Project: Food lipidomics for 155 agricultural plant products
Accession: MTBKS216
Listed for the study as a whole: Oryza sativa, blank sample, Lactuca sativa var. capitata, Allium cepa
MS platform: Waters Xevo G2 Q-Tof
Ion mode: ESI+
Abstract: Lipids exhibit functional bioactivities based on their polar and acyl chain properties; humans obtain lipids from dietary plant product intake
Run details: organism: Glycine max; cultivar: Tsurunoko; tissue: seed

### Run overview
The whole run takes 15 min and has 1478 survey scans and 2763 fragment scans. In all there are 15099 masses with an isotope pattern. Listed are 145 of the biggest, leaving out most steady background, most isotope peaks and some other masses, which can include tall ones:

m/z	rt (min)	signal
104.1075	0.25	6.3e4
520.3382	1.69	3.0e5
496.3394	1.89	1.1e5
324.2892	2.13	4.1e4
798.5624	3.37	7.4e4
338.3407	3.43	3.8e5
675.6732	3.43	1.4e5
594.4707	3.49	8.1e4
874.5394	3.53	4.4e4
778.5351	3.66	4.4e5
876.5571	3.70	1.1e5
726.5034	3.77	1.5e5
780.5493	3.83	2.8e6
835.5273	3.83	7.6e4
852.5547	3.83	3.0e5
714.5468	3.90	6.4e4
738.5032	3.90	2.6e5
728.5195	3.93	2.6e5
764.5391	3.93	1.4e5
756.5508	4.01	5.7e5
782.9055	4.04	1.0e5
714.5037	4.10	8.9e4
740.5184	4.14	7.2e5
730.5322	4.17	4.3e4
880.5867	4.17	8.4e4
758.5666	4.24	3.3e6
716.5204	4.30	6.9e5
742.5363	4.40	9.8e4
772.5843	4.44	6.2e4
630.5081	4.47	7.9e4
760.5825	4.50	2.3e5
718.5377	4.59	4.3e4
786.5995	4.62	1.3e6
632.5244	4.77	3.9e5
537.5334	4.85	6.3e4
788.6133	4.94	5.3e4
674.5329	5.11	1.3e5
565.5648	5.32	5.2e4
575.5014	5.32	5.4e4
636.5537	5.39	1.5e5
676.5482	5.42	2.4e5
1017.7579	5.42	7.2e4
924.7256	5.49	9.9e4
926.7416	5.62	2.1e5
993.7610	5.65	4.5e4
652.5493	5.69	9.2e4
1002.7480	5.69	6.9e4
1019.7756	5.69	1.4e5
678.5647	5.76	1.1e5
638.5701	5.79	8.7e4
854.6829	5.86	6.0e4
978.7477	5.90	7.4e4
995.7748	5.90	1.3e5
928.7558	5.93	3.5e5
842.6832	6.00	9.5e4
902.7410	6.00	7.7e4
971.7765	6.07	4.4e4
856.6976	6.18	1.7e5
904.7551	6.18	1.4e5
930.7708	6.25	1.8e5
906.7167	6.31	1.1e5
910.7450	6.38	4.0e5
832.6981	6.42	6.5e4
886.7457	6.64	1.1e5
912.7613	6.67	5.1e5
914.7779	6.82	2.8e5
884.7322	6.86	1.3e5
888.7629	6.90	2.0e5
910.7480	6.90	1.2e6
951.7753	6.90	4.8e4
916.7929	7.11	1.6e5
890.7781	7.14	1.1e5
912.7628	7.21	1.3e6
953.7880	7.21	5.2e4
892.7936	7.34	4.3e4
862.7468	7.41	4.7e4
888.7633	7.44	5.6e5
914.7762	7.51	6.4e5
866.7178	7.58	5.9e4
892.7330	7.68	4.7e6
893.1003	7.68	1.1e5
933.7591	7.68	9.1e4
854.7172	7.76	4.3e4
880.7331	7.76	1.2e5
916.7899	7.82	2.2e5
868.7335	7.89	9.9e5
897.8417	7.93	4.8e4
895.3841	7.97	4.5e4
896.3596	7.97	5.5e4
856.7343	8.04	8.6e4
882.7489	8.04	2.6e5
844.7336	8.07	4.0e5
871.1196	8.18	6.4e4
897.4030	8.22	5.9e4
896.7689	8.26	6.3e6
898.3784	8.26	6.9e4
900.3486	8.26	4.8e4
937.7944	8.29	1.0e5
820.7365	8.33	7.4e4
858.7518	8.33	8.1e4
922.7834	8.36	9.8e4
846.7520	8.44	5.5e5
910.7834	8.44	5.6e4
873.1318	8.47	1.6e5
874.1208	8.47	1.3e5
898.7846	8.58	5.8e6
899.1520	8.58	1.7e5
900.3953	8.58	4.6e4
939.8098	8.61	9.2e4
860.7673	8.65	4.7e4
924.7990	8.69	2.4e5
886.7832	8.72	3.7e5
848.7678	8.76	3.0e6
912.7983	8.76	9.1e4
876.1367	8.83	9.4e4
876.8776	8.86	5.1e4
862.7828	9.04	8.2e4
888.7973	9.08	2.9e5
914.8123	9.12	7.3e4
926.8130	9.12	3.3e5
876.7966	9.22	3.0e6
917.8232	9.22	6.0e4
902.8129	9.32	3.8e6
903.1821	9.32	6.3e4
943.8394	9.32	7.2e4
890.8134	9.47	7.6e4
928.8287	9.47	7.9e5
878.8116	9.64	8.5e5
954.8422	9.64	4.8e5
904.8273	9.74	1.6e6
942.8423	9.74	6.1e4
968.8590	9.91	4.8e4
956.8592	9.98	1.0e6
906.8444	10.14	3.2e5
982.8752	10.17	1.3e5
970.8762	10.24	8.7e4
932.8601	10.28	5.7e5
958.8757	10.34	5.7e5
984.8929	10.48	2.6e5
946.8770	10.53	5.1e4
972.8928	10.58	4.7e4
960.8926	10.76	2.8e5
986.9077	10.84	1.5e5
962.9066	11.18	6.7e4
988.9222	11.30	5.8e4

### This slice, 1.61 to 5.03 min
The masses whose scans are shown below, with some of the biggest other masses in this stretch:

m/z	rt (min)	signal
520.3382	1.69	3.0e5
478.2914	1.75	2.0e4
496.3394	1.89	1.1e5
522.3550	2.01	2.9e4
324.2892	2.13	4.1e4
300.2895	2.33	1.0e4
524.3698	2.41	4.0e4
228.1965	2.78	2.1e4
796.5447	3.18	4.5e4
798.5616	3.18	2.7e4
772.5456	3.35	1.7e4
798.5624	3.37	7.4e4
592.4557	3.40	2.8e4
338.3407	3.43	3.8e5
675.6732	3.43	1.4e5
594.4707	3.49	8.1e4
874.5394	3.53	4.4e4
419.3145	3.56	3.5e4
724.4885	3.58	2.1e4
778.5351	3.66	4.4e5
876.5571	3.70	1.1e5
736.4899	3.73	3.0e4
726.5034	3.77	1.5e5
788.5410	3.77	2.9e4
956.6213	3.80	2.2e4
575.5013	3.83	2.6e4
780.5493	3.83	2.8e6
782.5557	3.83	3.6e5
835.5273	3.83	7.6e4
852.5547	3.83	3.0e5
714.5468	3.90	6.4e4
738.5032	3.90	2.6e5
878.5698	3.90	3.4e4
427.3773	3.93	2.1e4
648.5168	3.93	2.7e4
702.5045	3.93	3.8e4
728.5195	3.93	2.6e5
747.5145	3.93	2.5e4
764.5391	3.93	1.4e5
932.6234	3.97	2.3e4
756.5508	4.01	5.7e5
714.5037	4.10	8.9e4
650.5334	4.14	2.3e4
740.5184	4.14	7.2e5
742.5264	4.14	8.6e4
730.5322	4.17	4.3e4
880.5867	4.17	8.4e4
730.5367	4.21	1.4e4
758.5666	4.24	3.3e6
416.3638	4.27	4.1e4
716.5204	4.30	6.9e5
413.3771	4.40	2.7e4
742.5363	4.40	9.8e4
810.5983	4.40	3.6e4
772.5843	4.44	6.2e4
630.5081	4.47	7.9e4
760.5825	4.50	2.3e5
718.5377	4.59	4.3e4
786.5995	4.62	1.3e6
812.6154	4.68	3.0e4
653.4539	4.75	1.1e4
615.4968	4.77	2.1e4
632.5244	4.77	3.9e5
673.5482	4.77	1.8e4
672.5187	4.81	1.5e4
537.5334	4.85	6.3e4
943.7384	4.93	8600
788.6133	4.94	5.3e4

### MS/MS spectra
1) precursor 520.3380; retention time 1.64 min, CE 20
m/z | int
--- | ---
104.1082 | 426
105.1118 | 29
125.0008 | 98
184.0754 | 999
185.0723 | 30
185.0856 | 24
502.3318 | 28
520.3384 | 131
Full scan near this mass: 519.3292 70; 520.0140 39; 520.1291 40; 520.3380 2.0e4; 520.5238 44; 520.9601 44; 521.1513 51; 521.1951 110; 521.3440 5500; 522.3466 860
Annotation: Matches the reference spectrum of LPC 18:2: C26H50NO7P, ion [M+H]+. The chain is known only by its carbons and double bonds. Compound class: lysophosphatidylcholine.
Peaks:
- 104.1082 = C5H14NO+
- 125.0008 = C2H6O4P+
- 184.0754 = C12H10NO+
- 502.3318 = C26H49NO6P+ (H2O lost)
- 520.3384 = C26H51NO7P+ (precursor)

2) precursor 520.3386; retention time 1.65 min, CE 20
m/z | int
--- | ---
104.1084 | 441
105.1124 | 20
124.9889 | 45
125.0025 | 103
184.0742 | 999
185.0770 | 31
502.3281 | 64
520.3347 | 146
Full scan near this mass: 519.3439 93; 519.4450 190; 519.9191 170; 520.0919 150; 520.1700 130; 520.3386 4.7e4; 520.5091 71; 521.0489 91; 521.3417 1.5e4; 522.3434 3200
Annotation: LPC 18:2, C26H50NO7P, [M+H]+; lysophosphatidylcholine by its class-specific fragments. The chain is known only by its carbons and double bonds.
Peaks:
- 184.0742 = C5H15NO4P+
- 502.3281 = C26H49NO6P+ (H2O lost)
- 520.3347 = C26H51NO7P+ (precursor)

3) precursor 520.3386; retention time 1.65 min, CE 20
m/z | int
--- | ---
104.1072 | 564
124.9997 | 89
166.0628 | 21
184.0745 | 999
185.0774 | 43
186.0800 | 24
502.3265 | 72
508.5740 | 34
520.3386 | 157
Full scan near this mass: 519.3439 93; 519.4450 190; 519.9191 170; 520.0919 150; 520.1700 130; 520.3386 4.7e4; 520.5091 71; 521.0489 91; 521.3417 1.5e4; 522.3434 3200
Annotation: Lipid: LPC 18:2 (C26H50NO7P, [M+H]+).
Peaks:
- 104.1072 = C5H14NO+
- 124.9997 = C2H6O4P+
- 502.3265 = C26H49NO6P+ (H2O lost)
- 520.3386 = C26H51NO7P+ (precursor)

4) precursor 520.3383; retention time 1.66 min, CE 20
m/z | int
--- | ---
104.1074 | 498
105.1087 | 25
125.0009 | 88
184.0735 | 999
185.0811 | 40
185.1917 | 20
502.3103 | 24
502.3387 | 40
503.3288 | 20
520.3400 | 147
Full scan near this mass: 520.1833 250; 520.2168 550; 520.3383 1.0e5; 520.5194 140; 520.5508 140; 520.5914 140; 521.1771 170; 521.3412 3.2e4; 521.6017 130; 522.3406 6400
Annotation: lysophosphatidylcholine; LPC 18:2; C26H50NO7P; [M+H]+.
Peaks:
- 104.1074 = C5H14NO+
- 125.0009 = C2H6O4P+
- 184.0735 = C5H15NO4P+
- 520.3400 = C26H51NO7P+ (precursor)

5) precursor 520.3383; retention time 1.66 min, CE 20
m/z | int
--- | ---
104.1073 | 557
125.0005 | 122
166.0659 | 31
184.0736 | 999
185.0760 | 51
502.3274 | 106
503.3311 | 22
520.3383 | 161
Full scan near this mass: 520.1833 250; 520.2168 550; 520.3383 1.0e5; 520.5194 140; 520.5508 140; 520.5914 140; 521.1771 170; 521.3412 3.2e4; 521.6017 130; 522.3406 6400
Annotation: lysophosphatidylcholine; LPC 18:2; C26H50NO7P; [M+H]+. The chain is known only by its carbons and double bonds.
Peaks:
- 104.1073 = C5H14NO+
- 125.0005 = C2H6O4P+
- 184.0736 = C5H15NO4P+
- 502.3274 = C26H49NO6P+ (H2O lost)
- 520.3383 = C26H51NO7P+ (precursor)

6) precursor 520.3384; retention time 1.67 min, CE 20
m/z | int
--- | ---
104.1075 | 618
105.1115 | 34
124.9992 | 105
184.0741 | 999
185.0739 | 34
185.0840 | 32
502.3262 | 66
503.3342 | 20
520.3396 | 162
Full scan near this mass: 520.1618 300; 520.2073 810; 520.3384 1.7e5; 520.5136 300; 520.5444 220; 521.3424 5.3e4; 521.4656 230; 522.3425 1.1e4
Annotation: Level 3: LPC 18:2 | C26H50NO7P | [M+H]+.
Peaks:
- 104.1075 = C5H14NO+
- 124.9992 = C2H6O4P+
- 184.0741 = C5H15NO4P+
- 502.3262 = C26H49NO6P+ (H2O lost)
- 520.3396 = C26H51NO7P+ (precursor)

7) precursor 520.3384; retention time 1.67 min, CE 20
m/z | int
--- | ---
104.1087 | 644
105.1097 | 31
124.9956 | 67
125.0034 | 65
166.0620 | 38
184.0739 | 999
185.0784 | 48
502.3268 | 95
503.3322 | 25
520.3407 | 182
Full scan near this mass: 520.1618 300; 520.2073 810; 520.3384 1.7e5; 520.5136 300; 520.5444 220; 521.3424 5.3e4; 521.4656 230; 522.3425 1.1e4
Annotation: LPC 18:2, C26H50NO7P, [M+H]+ (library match). Compound class: lysophosphatidylcholine.
Peaks:
- 166.0620 = C5H13NO3P+
- 184.0739 = C5H15NO4P+
- 502.3268 = C26H49NO6P+ (H2O lost)
- 520.3407 = C26H51NO7P+ (precursor)

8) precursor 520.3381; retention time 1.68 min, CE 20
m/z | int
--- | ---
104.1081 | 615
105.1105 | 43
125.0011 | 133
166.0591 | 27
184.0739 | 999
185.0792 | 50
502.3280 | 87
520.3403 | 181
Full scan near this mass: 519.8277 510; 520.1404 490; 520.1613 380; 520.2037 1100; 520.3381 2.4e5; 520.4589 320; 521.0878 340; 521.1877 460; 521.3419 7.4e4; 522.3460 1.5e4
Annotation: Level 3: LPC 18:2 | C26H50NO7P | [M+H]+.
Peaks:
- 104.1081 = C5H14NO+
- 184.0739 = C5H15NO4P+
- 502.3280 = C26H49NO6P+ (H2O lost)
- 520.3403 = C26H51NO7P+ (precursor)

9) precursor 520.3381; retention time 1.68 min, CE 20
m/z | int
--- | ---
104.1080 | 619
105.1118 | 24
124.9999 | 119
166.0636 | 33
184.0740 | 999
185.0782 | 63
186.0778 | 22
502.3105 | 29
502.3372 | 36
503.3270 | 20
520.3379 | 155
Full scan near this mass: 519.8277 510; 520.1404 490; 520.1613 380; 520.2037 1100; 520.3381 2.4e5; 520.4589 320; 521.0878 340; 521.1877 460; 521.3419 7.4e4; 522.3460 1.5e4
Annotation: lysophosphatidylcholine; LPC 18:2; C26H50NO7P; [M+H]+. The chain is known only by its carbons and double bonds.
Peaks:
- 104.1080 = C5H14NO+
- 124.9999 = C2H6O4P+
- 184.0740 = C5H15NO4P+
- 520.3379 = C26H51NO7P+ (precursor)

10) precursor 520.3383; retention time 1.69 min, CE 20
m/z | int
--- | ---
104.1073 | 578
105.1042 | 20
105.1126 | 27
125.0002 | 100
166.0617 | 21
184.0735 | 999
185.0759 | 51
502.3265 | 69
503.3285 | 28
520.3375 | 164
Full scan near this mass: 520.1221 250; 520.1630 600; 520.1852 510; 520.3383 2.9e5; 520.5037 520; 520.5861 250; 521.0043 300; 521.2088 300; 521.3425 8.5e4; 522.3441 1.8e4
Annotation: lysophosphatidylcholine; LPC 18:2; C26H50NO7P; [M+H]+.
Peaks:
- 104.1073 = C5H14NO+
- 125.0002 = C2H6O4P+
- 184.0735 = C5H15NO4P+
- 502.3265 = C26H49NO6P+ (H2O lost)
- 520.3375 = C26H51NO7P+ (precursor)

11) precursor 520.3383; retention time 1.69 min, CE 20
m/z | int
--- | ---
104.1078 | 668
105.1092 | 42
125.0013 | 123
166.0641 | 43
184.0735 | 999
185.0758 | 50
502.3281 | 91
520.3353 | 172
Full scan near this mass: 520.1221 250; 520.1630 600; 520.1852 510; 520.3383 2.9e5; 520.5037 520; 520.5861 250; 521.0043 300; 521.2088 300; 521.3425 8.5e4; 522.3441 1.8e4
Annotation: Level 3: LPC 18:2 | C26H50NO7P | [M+H]+.
Peaks:
- 104.1078 = C5H14NO+
- 166.0641 = C12H8N+
- 184.0735 = C5H15NO4P+
- 502.3281 = C26H49NO6P+ (H2O lost)
- 520.3353 = C26H51NO7P+ (precursor)

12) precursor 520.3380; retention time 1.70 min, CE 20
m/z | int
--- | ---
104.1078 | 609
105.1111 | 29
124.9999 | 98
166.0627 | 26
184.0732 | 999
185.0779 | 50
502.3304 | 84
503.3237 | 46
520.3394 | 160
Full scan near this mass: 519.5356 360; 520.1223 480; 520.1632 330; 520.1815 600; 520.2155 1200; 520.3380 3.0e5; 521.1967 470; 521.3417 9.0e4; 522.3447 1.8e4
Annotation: [M+H]+ of LPC 18:2, C26H50NO7P (rule-based lipid annotation).
Peaks:
- 104.1078 = C5H14NO+
- 124.9999 = C2H6O4P+
- 184.0732 = C5H15NO4P+
- 502.3304 = C26H49NO6P+ (H2O lost)
- 520.3394 = C26H51NO7P+ (precursor)

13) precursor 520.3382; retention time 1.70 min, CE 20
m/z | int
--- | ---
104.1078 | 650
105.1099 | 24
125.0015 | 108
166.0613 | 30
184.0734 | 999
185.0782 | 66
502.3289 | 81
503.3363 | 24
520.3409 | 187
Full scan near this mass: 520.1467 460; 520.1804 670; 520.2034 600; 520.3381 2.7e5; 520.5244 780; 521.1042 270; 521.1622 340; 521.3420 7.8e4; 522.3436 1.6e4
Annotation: Fragments are those of a lysophosphatidylcholine. Mass fits LPC 18:2, C26H50NO7P, as [M+H]+.
Peaks:
- 104.1078 = C5H14NO+
- 184.0734 = C5H15NO4P+
- 502.3289 = C26H49NO6P+ (H2O lost)
- 520.3409 = C26H51NO7P+ (precursor)

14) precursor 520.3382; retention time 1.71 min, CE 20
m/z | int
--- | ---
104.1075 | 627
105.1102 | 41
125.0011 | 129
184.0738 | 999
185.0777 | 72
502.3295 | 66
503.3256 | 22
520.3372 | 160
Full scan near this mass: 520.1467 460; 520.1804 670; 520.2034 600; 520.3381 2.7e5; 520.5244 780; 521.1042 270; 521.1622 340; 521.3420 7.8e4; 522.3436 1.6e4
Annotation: Lipid: LPC 18:2 (C26H50NO7P, [M+H]+).
Peaks:
- 104.1075 = C5H14NO+
- 184.0738 = C5H15NO4P+
- 502.3295 = C26H49NO6P+ (H2O lost)
- 520.3372 = C26H51NO7P+ (precursor)

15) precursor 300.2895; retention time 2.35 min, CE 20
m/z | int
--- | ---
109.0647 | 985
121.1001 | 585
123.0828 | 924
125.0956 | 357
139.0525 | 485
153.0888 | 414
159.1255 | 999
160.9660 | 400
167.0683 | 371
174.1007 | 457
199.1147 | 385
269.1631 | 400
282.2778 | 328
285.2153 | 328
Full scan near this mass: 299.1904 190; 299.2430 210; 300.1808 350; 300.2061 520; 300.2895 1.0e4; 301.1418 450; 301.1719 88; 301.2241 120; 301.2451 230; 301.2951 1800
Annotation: Best ion formula, uncertain: C18H38NO2+. Much of the strong signal is not assigned to this ion.

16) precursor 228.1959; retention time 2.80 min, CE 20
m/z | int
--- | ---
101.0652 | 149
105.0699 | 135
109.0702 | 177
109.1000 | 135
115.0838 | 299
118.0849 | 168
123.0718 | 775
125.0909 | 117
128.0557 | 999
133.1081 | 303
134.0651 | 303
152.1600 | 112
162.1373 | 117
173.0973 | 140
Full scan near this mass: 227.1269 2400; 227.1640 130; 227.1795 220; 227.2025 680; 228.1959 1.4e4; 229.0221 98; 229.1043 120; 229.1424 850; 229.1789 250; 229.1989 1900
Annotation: Best ion formula, uncertain: C13H26NO2+. A better scan would help confirm this. Much of the strong signal is not assigned to this ion.

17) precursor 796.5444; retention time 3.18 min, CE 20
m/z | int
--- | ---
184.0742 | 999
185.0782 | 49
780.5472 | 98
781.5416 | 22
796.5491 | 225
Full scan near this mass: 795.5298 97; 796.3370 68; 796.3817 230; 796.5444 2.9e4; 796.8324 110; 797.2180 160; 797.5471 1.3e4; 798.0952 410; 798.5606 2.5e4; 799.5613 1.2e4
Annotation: Ion C44H79NO9P+, likely [M+H]+ of C44H78NO9P; structure open. Estimated probability 0.86. Class: Glycerophospholipids.
Peaks:
- 184.0742 = C5H15NO4P+
- 796.5491 = C44H79NO9P+ (precursor)

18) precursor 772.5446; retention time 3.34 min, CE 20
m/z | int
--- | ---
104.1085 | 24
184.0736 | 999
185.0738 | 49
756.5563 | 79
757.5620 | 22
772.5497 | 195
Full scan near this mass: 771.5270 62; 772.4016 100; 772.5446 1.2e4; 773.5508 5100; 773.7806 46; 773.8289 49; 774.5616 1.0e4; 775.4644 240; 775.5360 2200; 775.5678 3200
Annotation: Likely the lipid PC 34:3;O (C42H78NO9P, [M+H]+). Estimated probability 0.83.
Peaks:
- 184.0736 = C5H15NO4P+
- 772.5497 = C42H79NO9P+ (precursor)

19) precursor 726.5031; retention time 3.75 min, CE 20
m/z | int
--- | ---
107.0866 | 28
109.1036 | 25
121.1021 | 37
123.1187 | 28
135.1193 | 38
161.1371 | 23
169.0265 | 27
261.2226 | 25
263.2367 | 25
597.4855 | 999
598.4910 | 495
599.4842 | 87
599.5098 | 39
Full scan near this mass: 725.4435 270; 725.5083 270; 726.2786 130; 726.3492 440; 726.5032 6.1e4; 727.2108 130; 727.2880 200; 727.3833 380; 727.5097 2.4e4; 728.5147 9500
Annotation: Composition C40H73NO8P+; not identified further.

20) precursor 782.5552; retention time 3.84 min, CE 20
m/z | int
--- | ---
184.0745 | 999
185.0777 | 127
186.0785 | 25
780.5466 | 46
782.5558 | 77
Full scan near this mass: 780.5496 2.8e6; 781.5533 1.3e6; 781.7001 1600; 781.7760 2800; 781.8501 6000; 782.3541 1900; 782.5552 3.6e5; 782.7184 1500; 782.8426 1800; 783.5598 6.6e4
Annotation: Likely the lipid PC 36:5 (C44H78NO8P, [M+H]+). What was isolated is the M+2 isotope of that ion. Estimated probability 0.87.

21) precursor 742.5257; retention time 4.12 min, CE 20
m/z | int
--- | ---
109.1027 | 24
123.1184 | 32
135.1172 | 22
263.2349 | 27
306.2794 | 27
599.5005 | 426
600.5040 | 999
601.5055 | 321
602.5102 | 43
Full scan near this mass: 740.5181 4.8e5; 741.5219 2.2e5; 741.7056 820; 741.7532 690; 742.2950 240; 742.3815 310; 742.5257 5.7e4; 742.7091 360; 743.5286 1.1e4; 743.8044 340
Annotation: Best ion formula, uncertain: C41H75NO8P+. Estimated probability 0.82. Class: Glycerophospholipids. What was isolated is the M+2 isotope of that ion.

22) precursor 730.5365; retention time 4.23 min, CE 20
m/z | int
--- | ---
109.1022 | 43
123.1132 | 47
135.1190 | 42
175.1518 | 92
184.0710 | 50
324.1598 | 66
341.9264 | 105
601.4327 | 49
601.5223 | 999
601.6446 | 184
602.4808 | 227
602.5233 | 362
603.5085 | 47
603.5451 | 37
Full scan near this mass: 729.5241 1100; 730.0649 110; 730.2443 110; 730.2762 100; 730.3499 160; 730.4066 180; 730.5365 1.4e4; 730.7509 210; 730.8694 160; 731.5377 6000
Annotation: Composition C40H77NO8P+; not identified further. Estimated probability 0.90. Class: Glycerophospholipids.
Peaks:
- 109.1022 = C8H13+
- 324.1598 = C20H22NO3+
- 601.5223 = C39H69O4+
- 602.4808 = C37H64NO5+
- 603.5085 = C35H72O5P+

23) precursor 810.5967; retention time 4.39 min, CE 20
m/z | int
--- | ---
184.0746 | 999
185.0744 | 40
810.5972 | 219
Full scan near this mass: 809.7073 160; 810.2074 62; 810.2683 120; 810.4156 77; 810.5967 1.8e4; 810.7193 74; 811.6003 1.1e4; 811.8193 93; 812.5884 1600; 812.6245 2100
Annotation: Ion C46H85NO8P+, likely [M+H]+ of C46H84NO8P; structure open. Estimated probability 0.95. Class: Glycerophospholipids.

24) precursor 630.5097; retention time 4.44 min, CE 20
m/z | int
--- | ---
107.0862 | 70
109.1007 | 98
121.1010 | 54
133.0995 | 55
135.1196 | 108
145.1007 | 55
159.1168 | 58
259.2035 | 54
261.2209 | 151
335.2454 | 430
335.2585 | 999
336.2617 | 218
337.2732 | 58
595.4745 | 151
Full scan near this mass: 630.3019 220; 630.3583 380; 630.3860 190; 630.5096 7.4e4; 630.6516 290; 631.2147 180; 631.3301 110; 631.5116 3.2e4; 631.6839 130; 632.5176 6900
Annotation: Composition C39H68NO5+; not identified further. Estimated probability 0.98. Class: Glycerolipids.
Peaks:
- 107.0862 = C8H11+
- 109.1007 = C8H13+
- 121.1010 = C9H13+
- 145.1007 = C11H13+
- 159.1168 = C12H15+
- 261.2209 = C18H29O+
- 335.2454 = C20H33NO3+•
- 335.2585 = C21H35O3+
- 337.2732 = C21H37O3+
- 595.4745 = C39H63O4+ (H2O + NH3 lost)

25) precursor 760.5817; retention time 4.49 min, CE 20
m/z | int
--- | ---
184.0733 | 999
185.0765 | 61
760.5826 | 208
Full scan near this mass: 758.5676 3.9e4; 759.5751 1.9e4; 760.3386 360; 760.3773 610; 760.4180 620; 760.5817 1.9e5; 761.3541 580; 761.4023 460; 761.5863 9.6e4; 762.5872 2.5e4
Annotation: Ion C42H83NO8P+, likely [M+H]+ of C42H82NO8P; structure open. Estimated probability 0.98. Class: Glycerophospholipids.
Peaks:
- 184.0733 = C5H15NO4P+
- 760.5826 = C42H83NO8P+ (precursor)

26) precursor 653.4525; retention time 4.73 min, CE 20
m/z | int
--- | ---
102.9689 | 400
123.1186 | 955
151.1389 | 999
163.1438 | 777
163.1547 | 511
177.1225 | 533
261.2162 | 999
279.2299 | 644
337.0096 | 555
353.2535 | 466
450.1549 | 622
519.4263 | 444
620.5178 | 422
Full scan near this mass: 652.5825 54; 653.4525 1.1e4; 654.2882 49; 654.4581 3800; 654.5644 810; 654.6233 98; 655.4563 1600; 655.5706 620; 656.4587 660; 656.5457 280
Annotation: Composition C39H66KO5+; not identified further. This ion alone may not settle the call.

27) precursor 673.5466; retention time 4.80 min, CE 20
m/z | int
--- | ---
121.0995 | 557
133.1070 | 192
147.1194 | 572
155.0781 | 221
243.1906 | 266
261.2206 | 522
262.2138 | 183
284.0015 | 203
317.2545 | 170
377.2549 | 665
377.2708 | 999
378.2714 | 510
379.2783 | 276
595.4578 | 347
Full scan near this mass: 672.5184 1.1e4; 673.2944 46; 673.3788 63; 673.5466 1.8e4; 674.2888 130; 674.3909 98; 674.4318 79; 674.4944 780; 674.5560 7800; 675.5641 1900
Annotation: No confident match or formula.

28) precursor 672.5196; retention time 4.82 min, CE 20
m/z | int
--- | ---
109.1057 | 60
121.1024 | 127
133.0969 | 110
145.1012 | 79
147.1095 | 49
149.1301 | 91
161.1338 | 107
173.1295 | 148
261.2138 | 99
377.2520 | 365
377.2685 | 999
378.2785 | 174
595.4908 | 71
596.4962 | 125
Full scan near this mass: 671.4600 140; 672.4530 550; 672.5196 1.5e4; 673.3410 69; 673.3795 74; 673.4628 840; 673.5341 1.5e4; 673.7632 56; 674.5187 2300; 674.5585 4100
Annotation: Best ion formula, uncertain: C41H70NO6+.
Peaks:
- 121.1024 = C9H13+
- 145.1012 = C11H13+
- 377.2685 = C23H37O4+
- 378.2785 = C23H38O4+•
- 595.4908 = C36H67O6+ (C5H3N lost)

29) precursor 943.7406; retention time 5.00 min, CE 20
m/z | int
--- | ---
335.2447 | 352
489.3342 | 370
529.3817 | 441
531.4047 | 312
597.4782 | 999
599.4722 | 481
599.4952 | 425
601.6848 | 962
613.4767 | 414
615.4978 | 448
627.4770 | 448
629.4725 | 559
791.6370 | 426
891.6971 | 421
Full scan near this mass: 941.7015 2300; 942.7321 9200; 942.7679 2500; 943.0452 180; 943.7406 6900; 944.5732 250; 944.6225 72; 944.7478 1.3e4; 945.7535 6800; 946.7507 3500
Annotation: Composition C57H100NO9+; not identified further. What was isolated is the M+1 isotope of that ion. Estimated probability 0.93.

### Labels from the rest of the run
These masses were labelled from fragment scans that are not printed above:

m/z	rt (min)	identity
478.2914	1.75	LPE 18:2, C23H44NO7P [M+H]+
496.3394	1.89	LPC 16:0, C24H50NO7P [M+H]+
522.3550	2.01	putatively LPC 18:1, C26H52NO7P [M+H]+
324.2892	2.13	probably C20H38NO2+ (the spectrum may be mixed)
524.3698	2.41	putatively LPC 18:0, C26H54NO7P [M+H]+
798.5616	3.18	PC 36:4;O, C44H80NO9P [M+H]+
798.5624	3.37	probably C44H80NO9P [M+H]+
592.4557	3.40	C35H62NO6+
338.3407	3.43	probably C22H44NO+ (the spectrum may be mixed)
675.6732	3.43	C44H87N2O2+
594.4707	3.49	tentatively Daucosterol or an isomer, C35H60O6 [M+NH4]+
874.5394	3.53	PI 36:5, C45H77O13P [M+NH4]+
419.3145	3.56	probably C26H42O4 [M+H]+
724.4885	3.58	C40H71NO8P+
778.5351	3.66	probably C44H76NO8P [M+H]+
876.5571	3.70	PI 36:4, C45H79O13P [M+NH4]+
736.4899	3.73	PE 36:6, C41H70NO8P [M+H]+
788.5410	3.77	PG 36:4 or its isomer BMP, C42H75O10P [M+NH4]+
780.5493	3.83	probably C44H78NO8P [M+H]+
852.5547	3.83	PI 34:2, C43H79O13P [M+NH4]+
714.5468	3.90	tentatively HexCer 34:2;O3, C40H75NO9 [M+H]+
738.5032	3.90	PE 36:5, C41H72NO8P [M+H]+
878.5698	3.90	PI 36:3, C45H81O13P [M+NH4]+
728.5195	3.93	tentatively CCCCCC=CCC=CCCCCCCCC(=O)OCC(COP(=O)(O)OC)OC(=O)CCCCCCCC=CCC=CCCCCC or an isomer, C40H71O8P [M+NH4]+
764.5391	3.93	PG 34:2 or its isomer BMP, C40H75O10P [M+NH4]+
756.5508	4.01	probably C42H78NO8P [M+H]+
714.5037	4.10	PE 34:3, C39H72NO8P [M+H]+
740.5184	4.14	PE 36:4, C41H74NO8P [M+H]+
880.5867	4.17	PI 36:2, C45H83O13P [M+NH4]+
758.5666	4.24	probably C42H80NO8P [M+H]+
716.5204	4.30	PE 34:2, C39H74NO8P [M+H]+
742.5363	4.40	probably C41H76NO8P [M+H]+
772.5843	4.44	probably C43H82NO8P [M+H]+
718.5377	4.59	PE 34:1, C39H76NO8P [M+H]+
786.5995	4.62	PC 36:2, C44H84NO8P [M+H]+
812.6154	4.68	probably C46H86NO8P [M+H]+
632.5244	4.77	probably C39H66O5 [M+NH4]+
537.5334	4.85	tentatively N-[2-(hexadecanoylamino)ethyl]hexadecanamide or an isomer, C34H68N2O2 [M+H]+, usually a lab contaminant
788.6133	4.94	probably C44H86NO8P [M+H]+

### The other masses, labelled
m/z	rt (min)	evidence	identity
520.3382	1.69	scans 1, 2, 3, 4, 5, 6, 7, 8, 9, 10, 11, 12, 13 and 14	putatively LPC 18:2, C26H50NO7P [M+H]+
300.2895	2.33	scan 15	tentatively C18H38NO2+ (the spectrum may be mixed)
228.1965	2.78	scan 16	tentatively C13H26NO2+ (the spectrum may be mixed)
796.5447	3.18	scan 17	probably C44H78NO9P [M+H]+
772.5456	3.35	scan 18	likely PC 34:3;O, C42H78NO9P [M+H]+
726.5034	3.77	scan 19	probably C40H73NO8P+
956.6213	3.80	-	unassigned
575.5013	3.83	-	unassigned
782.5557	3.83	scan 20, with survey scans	probably an isotope peak of 780.5493
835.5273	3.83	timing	probably [M+H]+ of the molecule that gives 852.5547 (PI 34:2)
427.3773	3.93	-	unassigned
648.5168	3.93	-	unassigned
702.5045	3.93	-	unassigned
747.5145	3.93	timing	probably [M+H]+ of the molecule that gives 764.5391 (PG 34:2 or its isomer BMP)
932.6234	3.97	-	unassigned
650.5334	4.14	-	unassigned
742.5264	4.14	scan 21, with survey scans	probably an isotope peak of 740.5184
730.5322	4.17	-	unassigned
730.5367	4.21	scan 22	C40H77NO8P+
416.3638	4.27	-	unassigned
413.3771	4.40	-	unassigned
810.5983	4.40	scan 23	probably C46H84NO8P [M+H]+
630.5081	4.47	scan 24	C39H68NO5+
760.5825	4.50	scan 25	probably C42H82NO8P [M+H]+
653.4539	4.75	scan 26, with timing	probably [M+K]+ of the molecule that gives 632.5244 (C39H66O5)
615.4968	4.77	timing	probably [M+H]+ of the molecule that gives 632.5244 (C39H66O5)
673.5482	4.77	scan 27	unassigned
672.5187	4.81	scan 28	tentatively C41H70NO6+
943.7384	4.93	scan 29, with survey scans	probably an isotope peak of 942.7362

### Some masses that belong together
- At 3.83 min, 2 masses probably come from one molecule, PI 34:2 (C43H79O13P): 852.5547 [M+NH4]+ and 835.5273 [M+H]+.
- At 3.93 min, 2 masses probably come from one molecule, PG 34:2 or its isomer BMP (C40H75O10P): 764.5391 [M+NH4]+ and 747.5145 [M+H]+.
- At 4.77 min, 3 masses probably come from one molecule, C39H66O5: 632.5244 [M+NH4]+, 615.4968 [M+H]+ and 653.4539 [M+K]+.